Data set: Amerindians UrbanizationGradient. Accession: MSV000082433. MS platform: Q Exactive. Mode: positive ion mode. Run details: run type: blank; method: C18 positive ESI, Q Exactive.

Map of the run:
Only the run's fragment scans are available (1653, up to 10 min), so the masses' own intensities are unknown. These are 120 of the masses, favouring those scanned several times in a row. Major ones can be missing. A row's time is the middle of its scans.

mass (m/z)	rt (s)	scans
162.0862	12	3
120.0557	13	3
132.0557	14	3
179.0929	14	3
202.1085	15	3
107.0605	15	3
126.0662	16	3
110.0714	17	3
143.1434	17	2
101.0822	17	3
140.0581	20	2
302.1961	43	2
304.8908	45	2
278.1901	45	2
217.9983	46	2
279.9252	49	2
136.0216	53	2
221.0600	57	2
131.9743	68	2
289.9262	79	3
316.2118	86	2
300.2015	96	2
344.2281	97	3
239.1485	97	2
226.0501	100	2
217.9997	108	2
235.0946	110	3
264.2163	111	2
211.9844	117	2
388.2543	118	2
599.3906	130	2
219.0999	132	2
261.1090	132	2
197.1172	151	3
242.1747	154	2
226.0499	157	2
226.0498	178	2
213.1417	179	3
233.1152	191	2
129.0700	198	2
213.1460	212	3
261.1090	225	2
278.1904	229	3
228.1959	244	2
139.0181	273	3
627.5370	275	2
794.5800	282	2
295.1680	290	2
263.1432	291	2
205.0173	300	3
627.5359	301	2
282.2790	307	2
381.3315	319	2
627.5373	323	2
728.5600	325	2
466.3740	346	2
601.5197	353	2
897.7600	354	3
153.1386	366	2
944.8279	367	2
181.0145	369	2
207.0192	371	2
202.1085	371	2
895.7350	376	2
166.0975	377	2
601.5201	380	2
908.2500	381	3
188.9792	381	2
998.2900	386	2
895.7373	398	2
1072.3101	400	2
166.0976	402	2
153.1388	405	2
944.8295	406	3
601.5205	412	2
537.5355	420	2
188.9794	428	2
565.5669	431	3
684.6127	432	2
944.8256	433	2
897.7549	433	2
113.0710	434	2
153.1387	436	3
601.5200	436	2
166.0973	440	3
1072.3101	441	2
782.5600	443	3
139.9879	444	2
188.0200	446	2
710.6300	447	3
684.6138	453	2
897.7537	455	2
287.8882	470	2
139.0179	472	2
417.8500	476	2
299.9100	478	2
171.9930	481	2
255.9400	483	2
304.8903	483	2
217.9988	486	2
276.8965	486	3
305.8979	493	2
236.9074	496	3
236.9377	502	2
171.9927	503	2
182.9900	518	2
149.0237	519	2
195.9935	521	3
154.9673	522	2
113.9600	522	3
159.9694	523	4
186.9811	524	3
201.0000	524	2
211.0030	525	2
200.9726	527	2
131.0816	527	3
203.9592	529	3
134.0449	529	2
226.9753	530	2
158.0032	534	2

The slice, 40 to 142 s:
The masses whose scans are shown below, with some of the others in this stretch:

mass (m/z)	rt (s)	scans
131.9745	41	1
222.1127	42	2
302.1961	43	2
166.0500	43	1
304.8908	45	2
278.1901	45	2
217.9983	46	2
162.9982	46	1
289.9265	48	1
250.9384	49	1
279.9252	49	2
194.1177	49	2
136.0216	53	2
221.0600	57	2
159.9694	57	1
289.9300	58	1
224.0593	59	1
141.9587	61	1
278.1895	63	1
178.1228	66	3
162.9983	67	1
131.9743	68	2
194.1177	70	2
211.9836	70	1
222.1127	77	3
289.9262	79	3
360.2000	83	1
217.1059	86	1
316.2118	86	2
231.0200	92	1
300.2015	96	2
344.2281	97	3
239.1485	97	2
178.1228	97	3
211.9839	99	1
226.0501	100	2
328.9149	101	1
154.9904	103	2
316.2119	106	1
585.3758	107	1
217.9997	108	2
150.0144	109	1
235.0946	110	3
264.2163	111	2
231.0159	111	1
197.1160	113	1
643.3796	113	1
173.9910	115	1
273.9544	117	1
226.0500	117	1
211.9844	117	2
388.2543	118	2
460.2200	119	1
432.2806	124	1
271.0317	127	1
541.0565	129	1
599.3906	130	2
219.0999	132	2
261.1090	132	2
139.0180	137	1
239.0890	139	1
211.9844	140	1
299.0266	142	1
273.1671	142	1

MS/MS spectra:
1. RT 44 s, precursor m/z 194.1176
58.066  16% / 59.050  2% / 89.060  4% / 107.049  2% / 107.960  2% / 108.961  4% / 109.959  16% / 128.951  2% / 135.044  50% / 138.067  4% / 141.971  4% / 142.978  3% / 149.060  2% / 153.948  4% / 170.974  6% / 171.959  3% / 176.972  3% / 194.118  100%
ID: The ion is C11H16NO2+.
Ranked candidates: 4-[2-(methylamino)propyl]benzoic acid, CNC(C)Cc1ccc(C(=O)O)cc1 as [M+H]+ 6% | 3,4-Methylenedioxy-N-methylamphetamine (MDMA), CNC(C)Cc1ccc2c(c1)OCO2 as [M+H]+ 6% | (4-carboxyphenyl)methyl-trimethylazanium, C[N+](C)(C)Cc1ccc(C(=O)O)cc1 as [M]+ 5% | other 83%

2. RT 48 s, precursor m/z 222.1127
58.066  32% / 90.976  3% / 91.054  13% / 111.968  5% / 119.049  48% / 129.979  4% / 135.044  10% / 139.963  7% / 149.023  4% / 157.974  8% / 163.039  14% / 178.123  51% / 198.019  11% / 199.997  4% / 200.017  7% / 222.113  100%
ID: The ion is C12H16NO3+.
Ranked candidates for C12H16NO3 [M]+: C[N+](C)(C)CC(=O)c1ccc(C(=O)O)cc1 (in silico) 10% | C[N+](C)(C)C(C(=O)O)C(=O)c1ccccc1 (in silico) 10% | other 80%

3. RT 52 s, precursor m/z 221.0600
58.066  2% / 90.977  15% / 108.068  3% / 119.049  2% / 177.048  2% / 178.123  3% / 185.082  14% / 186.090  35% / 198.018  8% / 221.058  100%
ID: Ion C10H10ClN4+, likely [M+H]+ of C10H9ClN4; structure open.
Ranked candidates for C10H9ClN4 [M+H]+: 4-N-(5-chloropyrimidin-2-yl)benzene-1,4-diamine, Nc1ccc(Nc2ncc(Cl)cn2)cc1 27% | Nc1ccc(Nc2nccc(Cl)n2)cc1 (in silico) 12% | 4-N-(6-chloropyridazin-3-yl)benzene-1,4-diamine, Nc1ccc(Nc2ccc(Cl)nn2)cc1 3% | other 58%

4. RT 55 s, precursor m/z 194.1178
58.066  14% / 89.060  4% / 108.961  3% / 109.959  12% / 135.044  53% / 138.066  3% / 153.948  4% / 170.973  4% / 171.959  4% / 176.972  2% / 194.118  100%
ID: The ion is C11H16NO2+.
Ranked candidates: 4-[2-(methylamino)propyl]benzoic acid, CNC(C)Cc1ccc(C(=O)O)cc1 as [M+H]+ 6% | 3,4-Methylenedioxy-N-methylamphetamine (MDMA), CNC(C)Cc1ccc2c(c1)OCO2 as [M+H]+ 6% | (4-carboxyphenyl)methyl-trimethylazanium, C[N+](C)(C)Cc1ccc(C(=O)O)cc1 as [M]+ 5% | other 83%

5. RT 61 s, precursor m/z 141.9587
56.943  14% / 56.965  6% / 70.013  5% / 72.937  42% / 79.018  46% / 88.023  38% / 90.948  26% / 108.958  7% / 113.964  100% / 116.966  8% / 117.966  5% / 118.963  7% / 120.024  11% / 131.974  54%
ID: Reads as inorganic or metal-containing ion.

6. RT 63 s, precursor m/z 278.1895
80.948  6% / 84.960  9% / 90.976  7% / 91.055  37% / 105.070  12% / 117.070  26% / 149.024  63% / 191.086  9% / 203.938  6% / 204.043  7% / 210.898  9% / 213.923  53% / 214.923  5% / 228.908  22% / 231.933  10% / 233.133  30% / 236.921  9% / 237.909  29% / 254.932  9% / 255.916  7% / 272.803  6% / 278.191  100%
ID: Neutral losses: C2H7N to 233.133. The ion is C20H24N+.

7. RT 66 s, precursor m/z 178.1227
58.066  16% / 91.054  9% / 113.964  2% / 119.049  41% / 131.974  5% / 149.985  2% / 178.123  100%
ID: The ion is C11H16NO+. May be an in-source fragment.

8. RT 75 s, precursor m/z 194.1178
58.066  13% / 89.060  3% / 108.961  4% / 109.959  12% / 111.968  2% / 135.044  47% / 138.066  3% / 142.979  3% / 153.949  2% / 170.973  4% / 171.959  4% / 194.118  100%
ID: The ion is C11H16NO2+.
Ranked candidates: 4-[2-(methylamino)propyl]benzoic acid, CNC(C)Cc1ccc(C(=O)O)cc1 as [M+H]+ 6% | 3,4-Methylenedioxy-N-methylamphetamine (MDMA), CNC(C)Cc1ccc2c(c1)OCO2 as [M+H]+ 6% | (4-carboxyphenyl)methyl-trimethylazanium, C[N+](C)(C)Cc1ccc(C(=O)O)cc1 as [M]+ 5% | other 83%

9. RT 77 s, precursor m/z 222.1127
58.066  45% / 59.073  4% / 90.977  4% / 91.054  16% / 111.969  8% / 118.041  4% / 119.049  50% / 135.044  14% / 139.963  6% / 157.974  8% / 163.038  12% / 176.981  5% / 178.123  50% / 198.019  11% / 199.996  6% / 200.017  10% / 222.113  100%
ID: The ion is C12H16NO3+.
Ranked candidates for C12H16NO3 [M]+: C[N+](C)(C)CC(=O)c1ccc(C(=O)O)cc1 (in silico) 10% | C[N+](C)(C)C(C(=O)O)C(=O)c1ccccc1 (in silico) 10% | other 80%

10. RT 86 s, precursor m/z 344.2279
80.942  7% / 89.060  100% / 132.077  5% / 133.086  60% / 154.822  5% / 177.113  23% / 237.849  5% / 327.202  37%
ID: [M+NH4]+ of C14H30O8: heptaethylene glycol, OCCOCCOCCOCCOCCOCCOCCO. Class: Organooxygen compounds.
Ranked candidates for C14H30O8 [M+NH4]+: heptaethylene glycol, OCCOCCOCCOCCOCCOCCOCCO 94% | other 6%

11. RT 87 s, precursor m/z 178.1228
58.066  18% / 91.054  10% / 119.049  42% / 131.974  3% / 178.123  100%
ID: The ion is C11H16NO+. May be an in-source fragment.

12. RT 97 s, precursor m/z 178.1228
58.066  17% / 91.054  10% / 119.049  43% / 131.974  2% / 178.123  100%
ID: The ion is C11H16NO+. Class: Benzene and substituted derivatives. May be an in-source fragment.

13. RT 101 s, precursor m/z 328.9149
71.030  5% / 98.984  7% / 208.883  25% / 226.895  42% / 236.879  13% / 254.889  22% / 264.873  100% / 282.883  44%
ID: Reads as inorganic or metal-containing ion.

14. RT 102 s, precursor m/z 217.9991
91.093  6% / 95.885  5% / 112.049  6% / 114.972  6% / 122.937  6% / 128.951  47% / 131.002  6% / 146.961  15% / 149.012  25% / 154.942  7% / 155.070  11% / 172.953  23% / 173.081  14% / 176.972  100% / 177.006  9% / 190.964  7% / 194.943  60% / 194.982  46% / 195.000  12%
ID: Reads as inorganic or metal-containing ion. This scan alone may not settle the call.

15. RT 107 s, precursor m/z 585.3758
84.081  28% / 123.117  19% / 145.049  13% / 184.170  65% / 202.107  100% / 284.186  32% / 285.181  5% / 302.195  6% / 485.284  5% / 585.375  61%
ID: Small ions: 123.117 C9H15+, 84.081 C5H10N+. Often a marker: 84.081 (lysine or pipecolate immonium); isomers are possible. Ranked ion formulas (unconfirmed): C30H53N2O9+ 0.11.

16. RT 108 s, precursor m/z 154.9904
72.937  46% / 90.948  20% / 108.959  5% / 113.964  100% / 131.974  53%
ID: Reads as inorganic or metal-containing ion.

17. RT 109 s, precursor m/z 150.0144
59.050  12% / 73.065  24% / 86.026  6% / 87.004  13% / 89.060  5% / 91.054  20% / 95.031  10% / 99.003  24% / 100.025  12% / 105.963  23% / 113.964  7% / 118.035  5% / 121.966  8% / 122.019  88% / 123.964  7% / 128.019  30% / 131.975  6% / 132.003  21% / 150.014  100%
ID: Neutral losses: H2O to 132.003, CO to 122.019.

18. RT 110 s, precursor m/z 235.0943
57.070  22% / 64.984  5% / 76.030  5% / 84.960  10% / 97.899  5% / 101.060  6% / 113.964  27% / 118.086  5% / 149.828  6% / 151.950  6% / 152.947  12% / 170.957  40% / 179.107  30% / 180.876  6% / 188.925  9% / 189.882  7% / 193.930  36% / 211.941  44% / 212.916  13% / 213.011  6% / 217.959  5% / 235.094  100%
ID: Ion formula probably C11H16NaO4+. This spectrum alone may not be enough to confirm it.

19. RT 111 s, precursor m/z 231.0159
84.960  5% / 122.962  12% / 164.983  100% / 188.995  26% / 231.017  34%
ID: Reads as inorganic or metal-containing ion.

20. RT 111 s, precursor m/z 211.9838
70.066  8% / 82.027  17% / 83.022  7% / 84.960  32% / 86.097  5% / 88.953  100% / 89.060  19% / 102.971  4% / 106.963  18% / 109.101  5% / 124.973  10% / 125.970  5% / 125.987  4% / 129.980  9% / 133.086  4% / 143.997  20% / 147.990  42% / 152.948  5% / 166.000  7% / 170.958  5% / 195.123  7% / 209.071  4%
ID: Unknown.

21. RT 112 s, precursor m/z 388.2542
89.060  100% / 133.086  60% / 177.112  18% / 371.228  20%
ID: Neutral losses: NH3 to 371.228. Likely Octaethylene glycol, OCCOCCOCCOCCOCCOCCOCCOCCO (C16H34O9, [M+NH4]+).
Ranked candidates for C16H34O9 [M+NH4]+: Octaethylene glycol, OCCOCCOCCOCCOCCOCCOCCOCCO 75% | other 25%

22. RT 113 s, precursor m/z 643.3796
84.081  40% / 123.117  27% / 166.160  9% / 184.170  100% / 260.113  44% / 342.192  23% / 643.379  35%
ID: Small ions: 166.160 C11H20N+, 123.117 C9H15+, 84.081 C5H10N+. Often a marker: 84.081 (lysine or pipecolate immonium); isomers are possible.

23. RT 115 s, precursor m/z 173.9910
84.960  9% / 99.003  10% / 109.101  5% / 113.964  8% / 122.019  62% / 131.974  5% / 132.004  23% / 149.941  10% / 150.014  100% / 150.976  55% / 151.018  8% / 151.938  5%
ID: Ion formula probably C5HN3NaO3+. This ion alone may not settle the call. Much of the strong signal is not assigned to this ion.

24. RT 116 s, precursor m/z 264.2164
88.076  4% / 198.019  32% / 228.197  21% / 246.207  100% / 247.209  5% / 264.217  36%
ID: Neutral losses: H2O to 246.207. Ion formula probably C13H30NO4+. This ion alone may not settle the call.

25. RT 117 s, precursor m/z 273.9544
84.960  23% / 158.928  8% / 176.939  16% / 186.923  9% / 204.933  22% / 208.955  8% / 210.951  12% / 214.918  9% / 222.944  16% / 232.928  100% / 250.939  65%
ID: Reads as inorganic or metal-containing ion.

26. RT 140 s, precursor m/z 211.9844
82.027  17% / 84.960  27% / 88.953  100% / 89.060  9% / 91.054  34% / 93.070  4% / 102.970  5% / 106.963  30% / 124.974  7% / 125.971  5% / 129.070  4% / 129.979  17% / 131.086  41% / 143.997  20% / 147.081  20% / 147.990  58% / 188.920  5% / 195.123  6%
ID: Not annotated.

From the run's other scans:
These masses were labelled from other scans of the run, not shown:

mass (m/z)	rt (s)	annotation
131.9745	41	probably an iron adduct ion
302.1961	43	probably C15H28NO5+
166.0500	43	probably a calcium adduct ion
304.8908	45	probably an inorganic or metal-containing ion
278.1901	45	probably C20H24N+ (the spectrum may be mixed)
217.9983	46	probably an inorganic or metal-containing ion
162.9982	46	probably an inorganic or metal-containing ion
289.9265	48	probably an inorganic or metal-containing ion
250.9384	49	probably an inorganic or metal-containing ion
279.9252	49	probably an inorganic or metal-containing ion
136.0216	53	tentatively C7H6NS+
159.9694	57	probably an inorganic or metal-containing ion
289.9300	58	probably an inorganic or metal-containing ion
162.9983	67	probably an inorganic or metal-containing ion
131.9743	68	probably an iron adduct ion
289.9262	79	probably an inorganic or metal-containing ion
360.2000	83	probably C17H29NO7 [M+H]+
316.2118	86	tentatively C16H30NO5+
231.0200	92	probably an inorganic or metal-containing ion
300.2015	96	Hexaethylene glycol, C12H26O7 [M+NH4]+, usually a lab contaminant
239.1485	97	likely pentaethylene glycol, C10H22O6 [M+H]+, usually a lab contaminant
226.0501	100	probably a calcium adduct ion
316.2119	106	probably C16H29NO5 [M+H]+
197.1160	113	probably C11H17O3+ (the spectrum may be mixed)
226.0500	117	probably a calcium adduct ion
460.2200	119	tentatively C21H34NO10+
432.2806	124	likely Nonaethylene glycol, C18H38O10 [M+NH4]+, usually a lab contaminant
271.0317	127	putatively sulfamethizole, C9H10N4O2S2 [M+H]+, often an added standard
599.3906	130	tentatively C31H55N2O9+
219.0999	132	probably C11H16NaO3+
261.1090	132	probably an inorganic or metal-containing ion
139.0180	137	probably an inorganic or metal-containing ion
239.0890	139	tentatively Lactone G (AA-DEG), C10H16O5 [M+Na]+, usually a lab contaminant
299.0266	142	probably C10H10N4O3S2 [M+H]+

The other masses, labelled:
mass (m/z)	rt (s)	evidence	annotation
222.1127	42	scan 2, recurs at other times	C12H16NO3+ (perhaps background, or a peak's tail)
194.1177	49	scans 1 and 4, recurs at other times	C11H16NO2+ (perhaps background, or a peak's tail)
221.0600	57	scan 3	probably C10H9ClN4 [M+H]+
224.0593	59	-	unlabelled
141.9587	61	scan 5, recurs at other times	probably an inorganic or metal-containing ion (perhaps background, or a peak's tail)
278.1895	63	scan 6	probably C20H24N+
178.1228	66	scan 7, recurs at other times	C11H16NO+ (perhaps background, or a peak's tail)
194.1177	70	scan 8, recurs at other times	C11H16NO2+ (perhaps background, or a peak's tail)
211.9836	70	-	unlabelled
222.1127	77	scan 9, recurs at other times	C12H16NO3+ (perhaps background, or a peak's tail)
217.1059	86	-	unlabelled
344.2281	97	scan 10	heptaethylene glycol, C14H30O8 [M+NH4]+, usually a lab contaminant
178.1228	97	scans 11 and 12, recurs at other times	C11H16NO+ (perhaps background, or a peak's tail)
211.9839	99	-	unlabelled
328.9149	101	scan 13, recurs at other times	probably an inorganic or metal-containing ion (perhaps background, or a peak's tail)
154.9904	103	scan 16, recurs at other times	probably an inorganic or metal-containing ion (perhaps background, or a peak's tail)
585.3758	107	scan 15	unlabelled
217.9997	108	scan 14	probably an inorganic or metal-containing ion
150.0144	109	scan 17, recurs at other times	unlabelled (perhaps background, or a peak's tail)
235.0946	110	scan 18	tentatively C11H16NaO4+
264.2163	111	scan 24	tentatively C13H30NO4+
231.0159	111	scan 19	probably an inorganic or metal-containing ion
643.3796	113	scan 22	unlabelled
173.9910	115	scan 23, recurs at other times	tentatively C5HN3NaO3+ (the spectrum may be mixed) (perhaps background, or a peak's tail)
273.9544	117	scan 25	probably an inorganic or metal-containing ion
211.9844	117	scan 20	unlabelled
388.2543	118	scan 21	likely Octaethylene glycol, C16H34O9 [M+NH4]+, usually a lab contaminant
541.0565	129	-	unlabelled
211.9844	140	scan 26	unlabelled
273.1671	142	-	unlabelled